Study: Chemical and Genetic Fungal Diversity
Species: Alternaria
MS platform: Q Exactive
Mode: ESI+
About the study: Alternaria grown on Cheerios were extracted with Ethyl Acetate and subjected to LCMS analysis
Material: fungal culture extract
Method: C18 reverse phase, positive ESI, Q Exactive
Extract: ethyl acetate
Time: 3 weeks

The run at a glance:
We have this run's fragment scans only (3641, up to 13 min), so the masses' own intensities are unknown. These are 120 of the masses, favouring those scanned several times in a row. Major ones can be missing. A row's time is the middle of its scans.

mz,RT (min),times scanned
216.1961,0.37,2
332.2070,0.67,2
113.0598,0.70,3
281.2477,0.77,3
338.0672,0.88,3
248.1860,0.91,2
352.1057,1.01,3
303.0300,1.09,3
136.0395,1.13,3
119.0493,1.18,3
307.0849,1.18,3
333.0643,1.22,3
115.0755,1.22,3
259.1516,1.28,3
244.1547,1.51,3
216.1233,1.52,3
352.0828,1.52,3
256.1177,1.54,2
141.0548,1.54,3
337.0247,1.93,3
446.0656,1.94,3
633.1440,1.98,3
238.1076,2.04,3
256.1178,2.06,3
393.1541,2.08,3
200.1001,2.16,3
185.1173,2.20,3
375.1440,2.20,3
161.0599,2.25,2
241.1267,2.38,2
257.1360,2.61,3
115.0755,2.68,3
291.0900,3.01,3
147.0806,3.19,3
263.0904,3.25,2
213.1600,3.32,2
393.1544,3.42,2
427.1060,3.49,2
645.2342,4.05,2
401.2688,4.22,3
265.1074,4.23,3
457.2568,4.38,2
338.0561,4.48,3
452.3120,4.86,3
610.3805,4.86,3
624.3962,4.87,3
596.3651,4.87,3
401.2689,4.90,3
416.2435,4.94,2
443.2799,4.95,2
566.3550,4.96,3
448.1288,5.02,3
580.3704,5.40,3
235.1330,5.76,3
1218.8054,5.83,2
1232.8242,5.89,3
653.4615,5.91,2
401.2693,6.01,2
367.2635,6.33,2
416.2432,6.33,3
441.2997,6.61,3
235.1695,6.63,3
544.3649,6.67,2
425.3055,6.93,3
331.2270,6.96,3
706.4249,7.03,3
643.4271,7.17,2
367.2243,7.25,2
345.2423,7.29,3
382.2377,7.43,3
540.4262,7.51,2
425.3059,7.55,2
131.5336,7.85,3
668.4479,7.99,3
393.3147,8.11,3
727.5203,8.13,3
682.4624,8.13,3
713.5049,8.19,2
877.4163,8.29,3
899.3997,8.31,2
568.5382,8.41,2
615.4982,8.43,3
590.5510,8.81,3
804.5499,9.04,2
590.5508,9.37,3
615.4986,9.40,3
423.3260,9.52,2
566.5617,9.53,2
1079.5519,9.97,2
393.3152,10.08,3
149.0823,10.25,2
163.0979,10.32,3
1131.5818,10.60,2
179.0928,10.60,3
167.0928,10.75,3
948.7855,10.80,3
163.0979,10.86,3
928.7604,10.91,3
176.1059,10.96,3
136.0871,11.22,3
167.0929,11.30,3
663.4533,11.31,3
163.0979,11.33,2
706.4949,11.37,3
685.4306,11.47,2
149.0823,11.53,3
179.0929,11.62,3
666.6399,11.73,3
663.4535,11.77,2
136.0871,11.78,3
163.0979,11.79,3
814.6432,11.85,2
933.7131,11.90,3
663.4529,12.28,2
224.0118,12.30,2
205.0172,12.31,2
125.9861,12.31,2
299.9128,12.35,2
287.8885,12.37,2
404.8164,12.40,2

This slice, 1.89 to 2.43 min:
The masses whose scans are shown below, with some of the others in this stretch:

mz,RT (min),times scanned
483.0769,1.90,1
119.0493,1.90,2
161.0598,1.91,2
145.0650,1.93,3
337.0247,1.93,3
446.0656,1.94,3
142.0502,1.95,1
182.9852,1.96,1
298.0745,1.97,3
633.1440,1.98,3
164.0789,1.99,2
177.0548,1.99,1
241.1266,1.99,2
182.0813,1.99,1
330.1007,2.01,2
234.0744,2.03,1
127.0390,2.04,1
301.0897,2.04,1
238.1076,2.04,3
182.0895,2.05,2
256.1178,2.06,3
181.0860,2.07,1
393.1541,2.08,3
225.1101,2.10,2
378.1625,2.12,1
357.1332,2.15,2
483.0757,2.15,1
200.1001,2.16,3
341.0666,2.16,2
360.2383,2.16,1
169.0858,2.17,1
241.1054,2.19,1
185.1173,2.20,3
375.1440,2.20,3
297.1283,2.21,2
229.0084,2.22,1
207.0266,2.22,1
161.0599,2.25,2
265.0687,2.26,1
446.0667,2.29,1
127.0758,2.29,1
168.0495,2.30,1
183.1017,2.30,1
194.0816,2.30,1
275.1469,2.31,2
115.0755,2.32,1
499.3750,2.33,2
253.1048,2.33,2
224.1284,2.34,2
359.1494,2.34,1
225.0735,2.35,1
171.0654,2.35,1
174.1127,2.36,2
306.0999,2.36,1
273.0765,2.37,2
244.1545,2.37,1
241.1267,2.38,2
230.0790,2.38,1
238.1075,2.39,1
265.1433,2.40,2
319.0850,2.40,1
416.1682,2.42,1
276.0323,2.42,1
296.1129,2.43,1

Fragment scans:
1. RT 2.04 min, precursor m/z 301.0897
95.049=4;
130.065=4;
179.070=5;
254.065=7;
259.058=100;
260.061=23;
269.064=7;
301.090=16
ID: Tentative composition C11H18NaO8+. This ion alone may not settle the call. Some main peaks are unassigned, so the spectrum may be mixed.

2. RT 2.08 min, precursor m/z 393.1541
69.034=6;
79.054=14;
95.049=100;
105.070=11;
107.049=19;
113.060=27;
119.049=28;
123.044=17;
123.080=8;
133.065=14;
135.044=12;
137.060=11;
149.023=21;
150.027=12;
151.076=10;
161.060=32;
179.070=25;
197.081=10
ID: Assigned product ions: 161.060 C10H9O2+, 119.049 C8H7O+, 95.049 C6H7O+. Tentative composition C20H25O8+.
Structure candidates, most likely first:
  Vermiculine, CC(=O)CC1CCC(=O)C=CC(=O)OC(CC(C)=O)CCC(=O)C=CC(=O)O1 as [M+H]+ 19%
  Diplopyrone, CC(O)C1C=CC2OC(=O)C=CC2O1 as [2M+H]+ 10%
  Diplobifuranylone D, CC(O)C1C=CC(C2C=CC(=O)O2)O1 as [2M+H]+ 3%
  none of these 68%

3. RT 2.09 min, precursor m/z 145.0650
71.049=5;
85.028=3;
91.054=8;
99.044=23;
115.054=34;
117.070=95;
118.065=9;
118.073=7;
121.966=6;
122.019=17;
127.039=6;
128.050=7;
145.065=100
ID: Assigned product ions: 117.070 C9H9+, 115.054 C9H7+, 91.054 C7H7+. Ion formula C10H9O+; adduct and structure open.

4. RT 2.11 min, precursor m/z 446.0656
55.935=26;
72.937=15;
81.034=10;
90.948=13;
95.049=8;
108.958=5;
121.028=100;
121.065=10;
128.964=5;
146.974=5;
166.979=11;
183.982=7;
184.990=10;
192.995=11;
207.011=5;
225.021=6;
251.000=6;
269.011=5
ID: Ranked ion formulas (unconfirmed): C19H16N3O8S+ 0.60. By mass alone: 121.065 C8H9O+, 95.049 C6H7O+, 81.034 C5H5O+.

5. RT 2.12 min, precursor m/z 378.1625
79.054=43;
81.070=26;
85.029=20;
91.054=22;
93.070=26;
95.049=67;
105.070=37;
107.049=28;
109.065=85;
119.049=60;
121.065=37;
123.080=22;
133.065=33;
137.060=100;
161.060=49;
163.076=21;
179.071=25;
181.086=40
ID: By mass alone: 121.065 C8H9O+, 109.065 C7H9O+, 105.070 C8H9+, 95.049 C6H7O+, 79.054 C6H7+.

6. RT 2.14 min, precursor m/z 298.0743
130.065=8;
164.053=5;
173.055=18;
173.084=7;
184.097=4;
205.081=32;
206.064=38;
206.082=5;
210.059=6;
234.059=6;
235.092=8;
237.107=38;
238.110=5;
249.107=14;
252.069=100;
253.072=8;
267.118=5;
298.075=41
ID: Assigned product ions: 252.069 C12H14NO3S+, 234.059 C12H12NO2S+, 210.059 C10H12NO2S+, 206.064 C11H12NOS+, 164.053 C9H10NS+, 130.065 C9H8N+. Likely formula C13H15NO5S ([M+H]+, ion C13H16NO5S+).

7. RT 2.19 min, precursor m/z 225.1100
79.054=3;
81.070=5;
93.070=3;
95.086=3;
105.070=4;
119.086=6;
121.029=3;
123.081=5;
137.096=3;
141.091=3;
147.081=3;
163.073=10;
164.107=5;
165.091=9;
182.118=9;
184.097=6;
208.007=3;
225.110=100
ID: Likely formula C10H18O4 ([M+Na]+, ion C10H18NaO4+). This ion alone may not settle the call.

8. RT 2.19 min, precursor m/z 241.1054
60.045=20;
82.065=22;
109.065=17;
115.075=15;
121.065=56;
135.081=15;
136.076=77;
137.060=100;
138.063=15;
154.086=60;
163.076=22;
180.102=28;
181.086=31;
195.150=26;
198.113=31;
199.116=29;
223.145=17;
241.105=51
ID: By mass alone: 136.076 C8H10NO+, 121.065 C8H9O+, 109.065 C7H9O+, 82.065 C5H8N+, 60.045 C2H6NO+. Possible markers: 136.076 (tyrosine immonium).

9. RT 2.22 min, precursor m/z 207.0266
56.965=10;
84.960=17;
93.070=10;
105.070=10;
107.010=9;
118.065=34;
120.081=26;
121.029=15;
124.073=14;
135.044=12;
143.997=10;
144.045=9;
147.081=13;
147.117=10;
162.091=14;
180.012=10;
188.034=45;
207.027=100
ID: No confident match or formula.

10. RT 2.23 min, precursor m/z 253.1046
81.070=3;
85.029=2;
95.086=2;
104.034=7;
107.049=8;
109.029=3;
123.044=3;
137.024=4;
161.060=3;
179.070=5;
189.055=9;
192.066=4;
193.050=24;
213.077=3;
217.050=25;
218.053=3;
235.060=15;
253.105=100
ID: Ion formula C11H18NaO5+; adduct and structure open. This ion alone may not settle the call.

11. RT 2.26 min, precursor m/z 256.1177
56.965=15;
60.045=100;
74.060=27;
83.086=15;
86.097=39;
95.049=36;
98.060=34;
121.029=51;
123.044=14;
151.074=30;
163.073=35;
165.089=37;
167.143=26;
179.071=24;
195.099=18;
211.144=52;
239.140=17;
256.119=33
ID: Assigned product ions: 121.029 C7H5O2+, 98.060 C5H8NO+, 95.049 C6H7O+, 86.097 C5H12N+, 74.060 C3H8NO+, 60.045 C2H6NO+. Tentative composition C12H18NO5+.

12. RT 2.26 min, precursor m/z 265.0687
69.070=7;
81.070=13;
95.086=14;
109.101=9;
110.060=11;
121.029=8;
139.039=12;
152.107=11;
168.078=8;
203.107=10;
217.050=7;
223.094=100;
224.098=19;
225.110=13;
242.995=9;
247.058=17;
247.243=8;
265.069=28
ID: Tentative composition C11H14NaO6+. This scan alone may not settle the call.

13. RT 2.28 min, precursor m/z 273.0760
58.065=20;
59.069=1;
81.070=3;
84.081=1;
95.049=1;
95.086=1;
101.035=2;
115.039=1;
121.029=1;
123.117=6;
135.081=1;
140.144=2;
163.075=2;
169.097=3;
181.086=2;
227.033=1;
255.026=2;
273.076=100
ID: Tentative composition C15H13O5+. This scan alone may not settle the call.

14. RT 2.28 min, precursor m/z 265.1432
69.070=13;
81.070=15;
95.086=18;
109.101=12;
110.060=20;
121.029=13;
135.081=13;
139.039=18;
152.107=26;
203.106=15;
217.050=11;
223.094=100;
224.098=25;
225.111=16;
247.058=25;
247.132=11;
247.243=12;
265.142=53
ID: Neutral losses: H2O to 247.132. By mass alone: 139.039 C7H7O3+, 135.081 C9H11O+, 95.086 C7H11+, 81.070 C6H9+, 69.070 C5H9+.

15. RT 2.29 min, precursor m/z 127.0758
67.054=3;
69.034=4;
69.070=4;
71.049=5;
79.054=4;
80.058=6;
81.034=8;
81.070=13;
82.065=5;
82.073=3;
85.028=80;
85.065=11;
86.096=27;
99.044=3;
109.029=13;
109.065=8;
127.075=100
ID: Neutral losses: H2O to 109.065, C2H2O to 85.065, C3H6 to 85.028, CH2O2 to 81.070. By mass alone: 109.065 C7H9O+, 85.065 C5H9O+, 85.028 C4H5O2+, 81.070 C6H9+, 81.034 C5H5O+.

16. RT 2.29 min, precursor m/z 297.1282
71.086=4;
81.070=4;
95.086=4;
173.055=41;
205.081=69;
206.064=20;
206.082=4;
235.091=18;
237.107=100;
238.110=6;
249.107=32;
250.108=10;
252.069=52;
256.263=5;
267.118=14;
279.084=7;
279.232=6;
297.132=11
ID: Tentative composition C9H18N6NaO4+. This scan alone may not settle the call.
Structure candidates for C9H18N6O4 [M+Na]+, most likely first:
  COCN(CO)c1nc(N)nc(N(CO)COC)n1 (in silico) 8%
  COCN(COC)c1nc(N)nc(N(CO)CO)n1 5%
  COCNc1nc(NCOC)nc(N(CO)CO)n1 4%
  none of these 83%

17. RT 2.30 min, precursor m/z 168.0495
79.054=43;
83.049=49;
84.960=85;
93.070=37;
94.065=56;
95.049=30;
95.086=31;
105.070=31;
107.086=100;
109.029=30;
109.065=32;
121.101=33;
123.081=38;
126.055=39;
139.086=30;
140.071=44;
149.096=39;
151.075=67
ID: By mass alone: 109.065 C7H9O+, 94.065 C6H8N+, 93.070 C7H9+, 83.049 C5H7O+, 79.054 C6H7+.

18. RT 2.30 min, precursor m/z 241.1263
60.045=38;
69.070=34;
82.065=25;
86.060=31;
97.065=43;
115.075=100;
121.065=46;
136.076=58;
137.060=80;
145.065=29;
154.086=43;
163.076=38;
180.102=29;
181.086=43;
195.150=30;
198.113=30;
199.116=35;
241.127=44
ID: Tentative composition C12H18NO4+. The selected precursor is its M+1 isotope peak.

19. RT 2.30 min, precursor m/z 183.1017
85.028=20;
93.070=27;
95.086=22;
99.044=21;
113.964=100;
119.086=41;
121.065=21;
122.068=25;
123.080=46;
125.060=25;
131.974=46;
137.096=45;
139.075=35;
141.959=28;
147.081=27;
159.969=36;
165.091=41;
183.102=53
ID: Assigned product ions: 137.096 C9H13O+, 123.080 C8H11O+. Likely formula C10H14O3 ([M+H]+, ion C10H15O3+).

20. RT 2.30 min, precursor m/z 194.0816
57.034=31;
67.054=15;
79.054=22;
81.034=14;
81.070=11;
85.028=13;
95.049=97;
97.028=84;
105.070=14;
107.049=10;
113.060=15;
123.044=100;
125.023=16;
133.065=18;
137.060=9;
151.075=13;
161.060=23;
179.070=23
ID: Ion formula C10H12NO3+; adduct and structure open. This scan alone may not settle the call.

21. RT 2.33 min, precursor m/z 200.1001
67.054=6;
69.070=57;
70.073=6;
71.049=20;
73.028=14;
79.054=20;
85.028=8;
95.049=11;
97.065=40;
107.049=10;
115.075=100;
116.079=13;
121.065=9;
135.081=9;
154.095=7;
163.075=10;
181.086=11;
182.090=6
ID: Likely formula C10H14O4 ([M+H]+, ion C10H15O4+). The selected precursor is its M+1 isotope peak.

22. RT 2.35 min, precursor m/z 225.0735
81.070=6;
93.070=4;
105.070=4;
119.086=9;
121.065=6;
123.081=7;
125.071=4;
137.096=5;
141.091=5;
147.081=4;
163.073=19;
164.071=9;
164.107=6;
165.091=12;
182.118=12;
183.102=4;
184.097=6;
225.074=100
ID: Likely formula C9H14O5 ([M+Na]+, ion C9H14NaO5+). This scan alone may not settle the call.

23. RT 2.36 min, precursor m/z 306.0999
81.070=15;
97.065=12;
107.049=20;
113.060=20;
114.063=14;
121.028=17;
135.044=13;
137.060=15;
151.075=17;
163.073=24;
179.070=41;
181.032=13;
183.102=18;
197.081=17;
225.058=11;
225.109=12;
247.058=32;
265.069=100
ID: Likely formula C12H16O6S ([M+NH4]+, ion C12H20NO6S+). This scan alone may not settle the call.

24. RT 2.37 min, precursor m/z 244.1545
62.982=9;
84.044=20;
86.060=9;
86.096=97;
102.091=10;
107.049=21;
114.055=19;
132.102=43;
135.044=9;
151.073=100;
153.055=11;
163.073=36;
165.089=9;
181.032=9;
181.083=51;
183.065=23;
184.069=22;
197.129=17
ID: Fragments: 132.102 C6H14NO2+, 86.096 C5H12N+. Ion formula C12H22NO4+; adduct and structure open. Some main peaks are unassigned, so the spectrum may be mixed.

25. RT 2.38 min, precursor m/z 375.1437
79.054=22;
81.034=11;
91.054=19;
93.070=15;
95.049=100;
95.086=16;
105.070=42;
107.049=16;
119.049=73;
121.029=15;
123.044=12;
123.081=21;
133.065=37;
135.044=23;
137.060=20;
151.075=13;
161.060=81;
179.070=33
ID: Tentative composition C20H23O7+.

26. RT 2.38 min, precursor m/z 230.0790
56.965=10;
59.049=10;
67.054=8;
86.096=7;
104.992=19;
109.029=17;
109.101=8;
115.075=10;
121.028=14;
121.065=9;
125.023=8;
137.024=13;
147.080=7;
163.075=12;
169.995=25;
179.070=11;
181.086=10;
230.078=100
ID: Likely formula C11H13NO3 ([M+Na]+, ion C11H13NNaO3+). This scan alone may not settle the call.

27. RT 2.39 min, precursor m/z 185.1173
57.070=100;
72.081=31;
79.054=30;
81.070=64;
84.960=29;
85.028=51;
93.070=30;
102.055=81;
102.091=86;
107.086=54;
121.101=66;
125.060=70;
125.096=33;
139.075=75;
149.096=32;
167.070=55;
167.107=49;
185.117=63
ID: Peaks explained: 139.075 C8H11O2+, 125.060 C7H9O2+, 121.101 C9H13+, 107.086 C8H11+, 81.070 C6H9+, 57.070 C4H9+. Likely formula C10H16O3 ([M+H]+, ion C10H17O3+).

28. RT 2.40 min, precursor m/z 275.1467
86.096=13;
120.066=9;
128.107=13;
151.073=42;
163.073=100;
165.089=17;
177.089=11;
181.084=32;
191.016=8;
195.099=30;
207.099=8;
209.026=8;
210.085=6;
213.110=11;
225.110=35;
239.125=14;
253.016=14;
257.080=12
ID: Assigned product ions: 225.110 C8H13N6O2+, 181.084 C6H9N6O+, 163.073 C6H7N6+. Tentative composition C9H19N6O4+.
Structure candidates for C9H18N6O4 [M+H]+, most likely first:
  COCN(CO)c1nc(N)nc(N(CO)COC)n1 (in silico) 9%
  COCN(COC)c1nc(N)nc(N(CO)CO)n1 7%
  COCNc1nc(NCOC)nc(N(CO)CO)n1 4%
  none of these 80%

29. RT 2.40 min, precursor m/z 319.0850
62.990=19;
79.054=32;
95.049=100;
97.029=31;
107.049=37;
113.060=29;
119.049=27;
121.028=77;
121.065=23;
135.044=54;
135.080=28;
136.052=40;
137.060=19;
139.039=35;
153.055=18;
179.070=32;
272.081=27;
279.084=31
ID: Assigned ions: 135.044 C8H7O2+, 121.028 C7H5O2+, 107.049 C7H7O+, 95.049 C6H7O+. Tentative composition C13H19O7S+.

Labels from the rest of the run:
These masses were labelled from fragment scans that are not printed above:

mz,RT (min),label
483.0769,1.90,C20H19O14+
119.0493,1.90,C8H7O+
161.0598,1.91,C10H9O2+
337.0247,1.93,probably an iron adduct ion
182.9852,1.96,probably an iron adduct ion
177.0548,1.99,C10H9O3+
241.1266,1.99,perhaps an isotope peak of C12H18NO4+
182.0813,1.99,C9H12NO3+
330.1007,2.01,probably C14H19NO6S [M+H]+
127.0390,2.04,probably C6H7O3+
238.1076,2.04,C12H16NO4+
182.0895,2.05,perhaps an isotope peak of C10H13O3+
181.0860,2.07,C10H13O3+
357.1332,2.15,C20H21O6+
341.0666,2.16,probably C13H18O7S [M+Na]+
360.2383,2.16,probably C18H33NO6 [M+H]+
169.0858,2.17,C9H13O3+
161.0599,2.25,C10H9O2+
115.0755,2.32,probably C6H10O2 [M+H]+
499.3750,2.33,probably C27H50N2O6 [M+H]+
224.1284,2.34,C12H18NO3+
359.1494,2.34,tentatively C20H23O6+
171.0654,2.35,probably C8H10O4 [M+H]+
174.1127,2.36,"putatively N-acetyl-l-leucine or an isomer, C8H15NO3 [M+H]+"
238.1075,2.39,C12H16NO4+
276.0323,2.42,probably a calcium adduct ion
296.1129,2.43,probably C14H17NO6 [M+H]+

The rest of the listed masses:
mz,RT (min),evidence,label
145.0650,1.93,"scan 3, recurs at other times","C10H9O+ (perhaps background, or a peak's tail)"
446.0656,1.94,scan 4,unassigned
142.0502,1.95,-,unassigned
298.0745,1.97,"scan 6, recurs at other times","probably C13H15NO5S [M+H]+ (perhaps background, or a peak's tail)"
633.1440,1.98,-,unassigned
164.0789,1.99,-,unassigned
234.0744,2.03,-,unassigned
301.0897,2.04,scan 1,tentatively C11H18NaO8+ (the spectrum may be mixed)
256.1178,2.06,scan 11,tentatively C12H18NO5+
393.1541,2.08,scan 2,tentatively C20H25O8+
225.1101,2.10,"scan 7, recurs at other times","probably C10H18O4 [M+Na]+ (perhaps background, or a peak's tail)"
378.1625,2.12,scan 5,unassigned
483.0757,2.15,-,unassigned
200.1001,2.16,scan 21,perhaps an isotope peak of C10H15O4+
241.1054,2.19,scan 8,unassigned
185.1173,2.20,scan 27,probably C10H16O3 [M+H]+
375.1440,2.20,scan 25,tentatively C20H23O7+
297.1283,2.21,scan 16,tentatively C9H18N6NaO4+
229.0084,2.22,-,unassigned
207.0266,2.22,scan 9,unassigned
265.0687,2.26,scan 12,tentatively C11H14NaO6+
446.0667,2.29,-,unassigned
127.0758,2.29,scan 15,unassigned
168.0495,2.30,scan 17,unassigned
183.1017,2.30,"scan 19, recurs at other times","probably C10H14O3 [M+H]+ (perhaps background, or a peak's tail)"
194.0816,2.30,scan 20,probably C10H12NO3+
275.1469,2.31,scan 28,tentatively C9H19N6O4+
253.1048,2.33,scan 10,probably C11H18NaO5+
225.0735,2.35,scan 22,probably C9H14O5 [M+Na]+
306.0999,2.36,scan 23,probably C12H16O6S [M+NH4]+
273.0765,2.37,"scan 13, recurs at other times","tentatively C15H13O5+ (perhaps background, or a peak's tail)"
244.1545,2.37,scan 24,probably C12H22NO4+ (the spectrum may be mixed)
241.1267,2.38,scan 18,perhaps an isotope peak of C12H18NO4+
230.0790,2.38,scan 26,probably C11H13NO3 [M+Na]+
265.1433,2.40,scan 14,unassigned
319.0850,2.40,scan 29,tentatively C13H19O7S+
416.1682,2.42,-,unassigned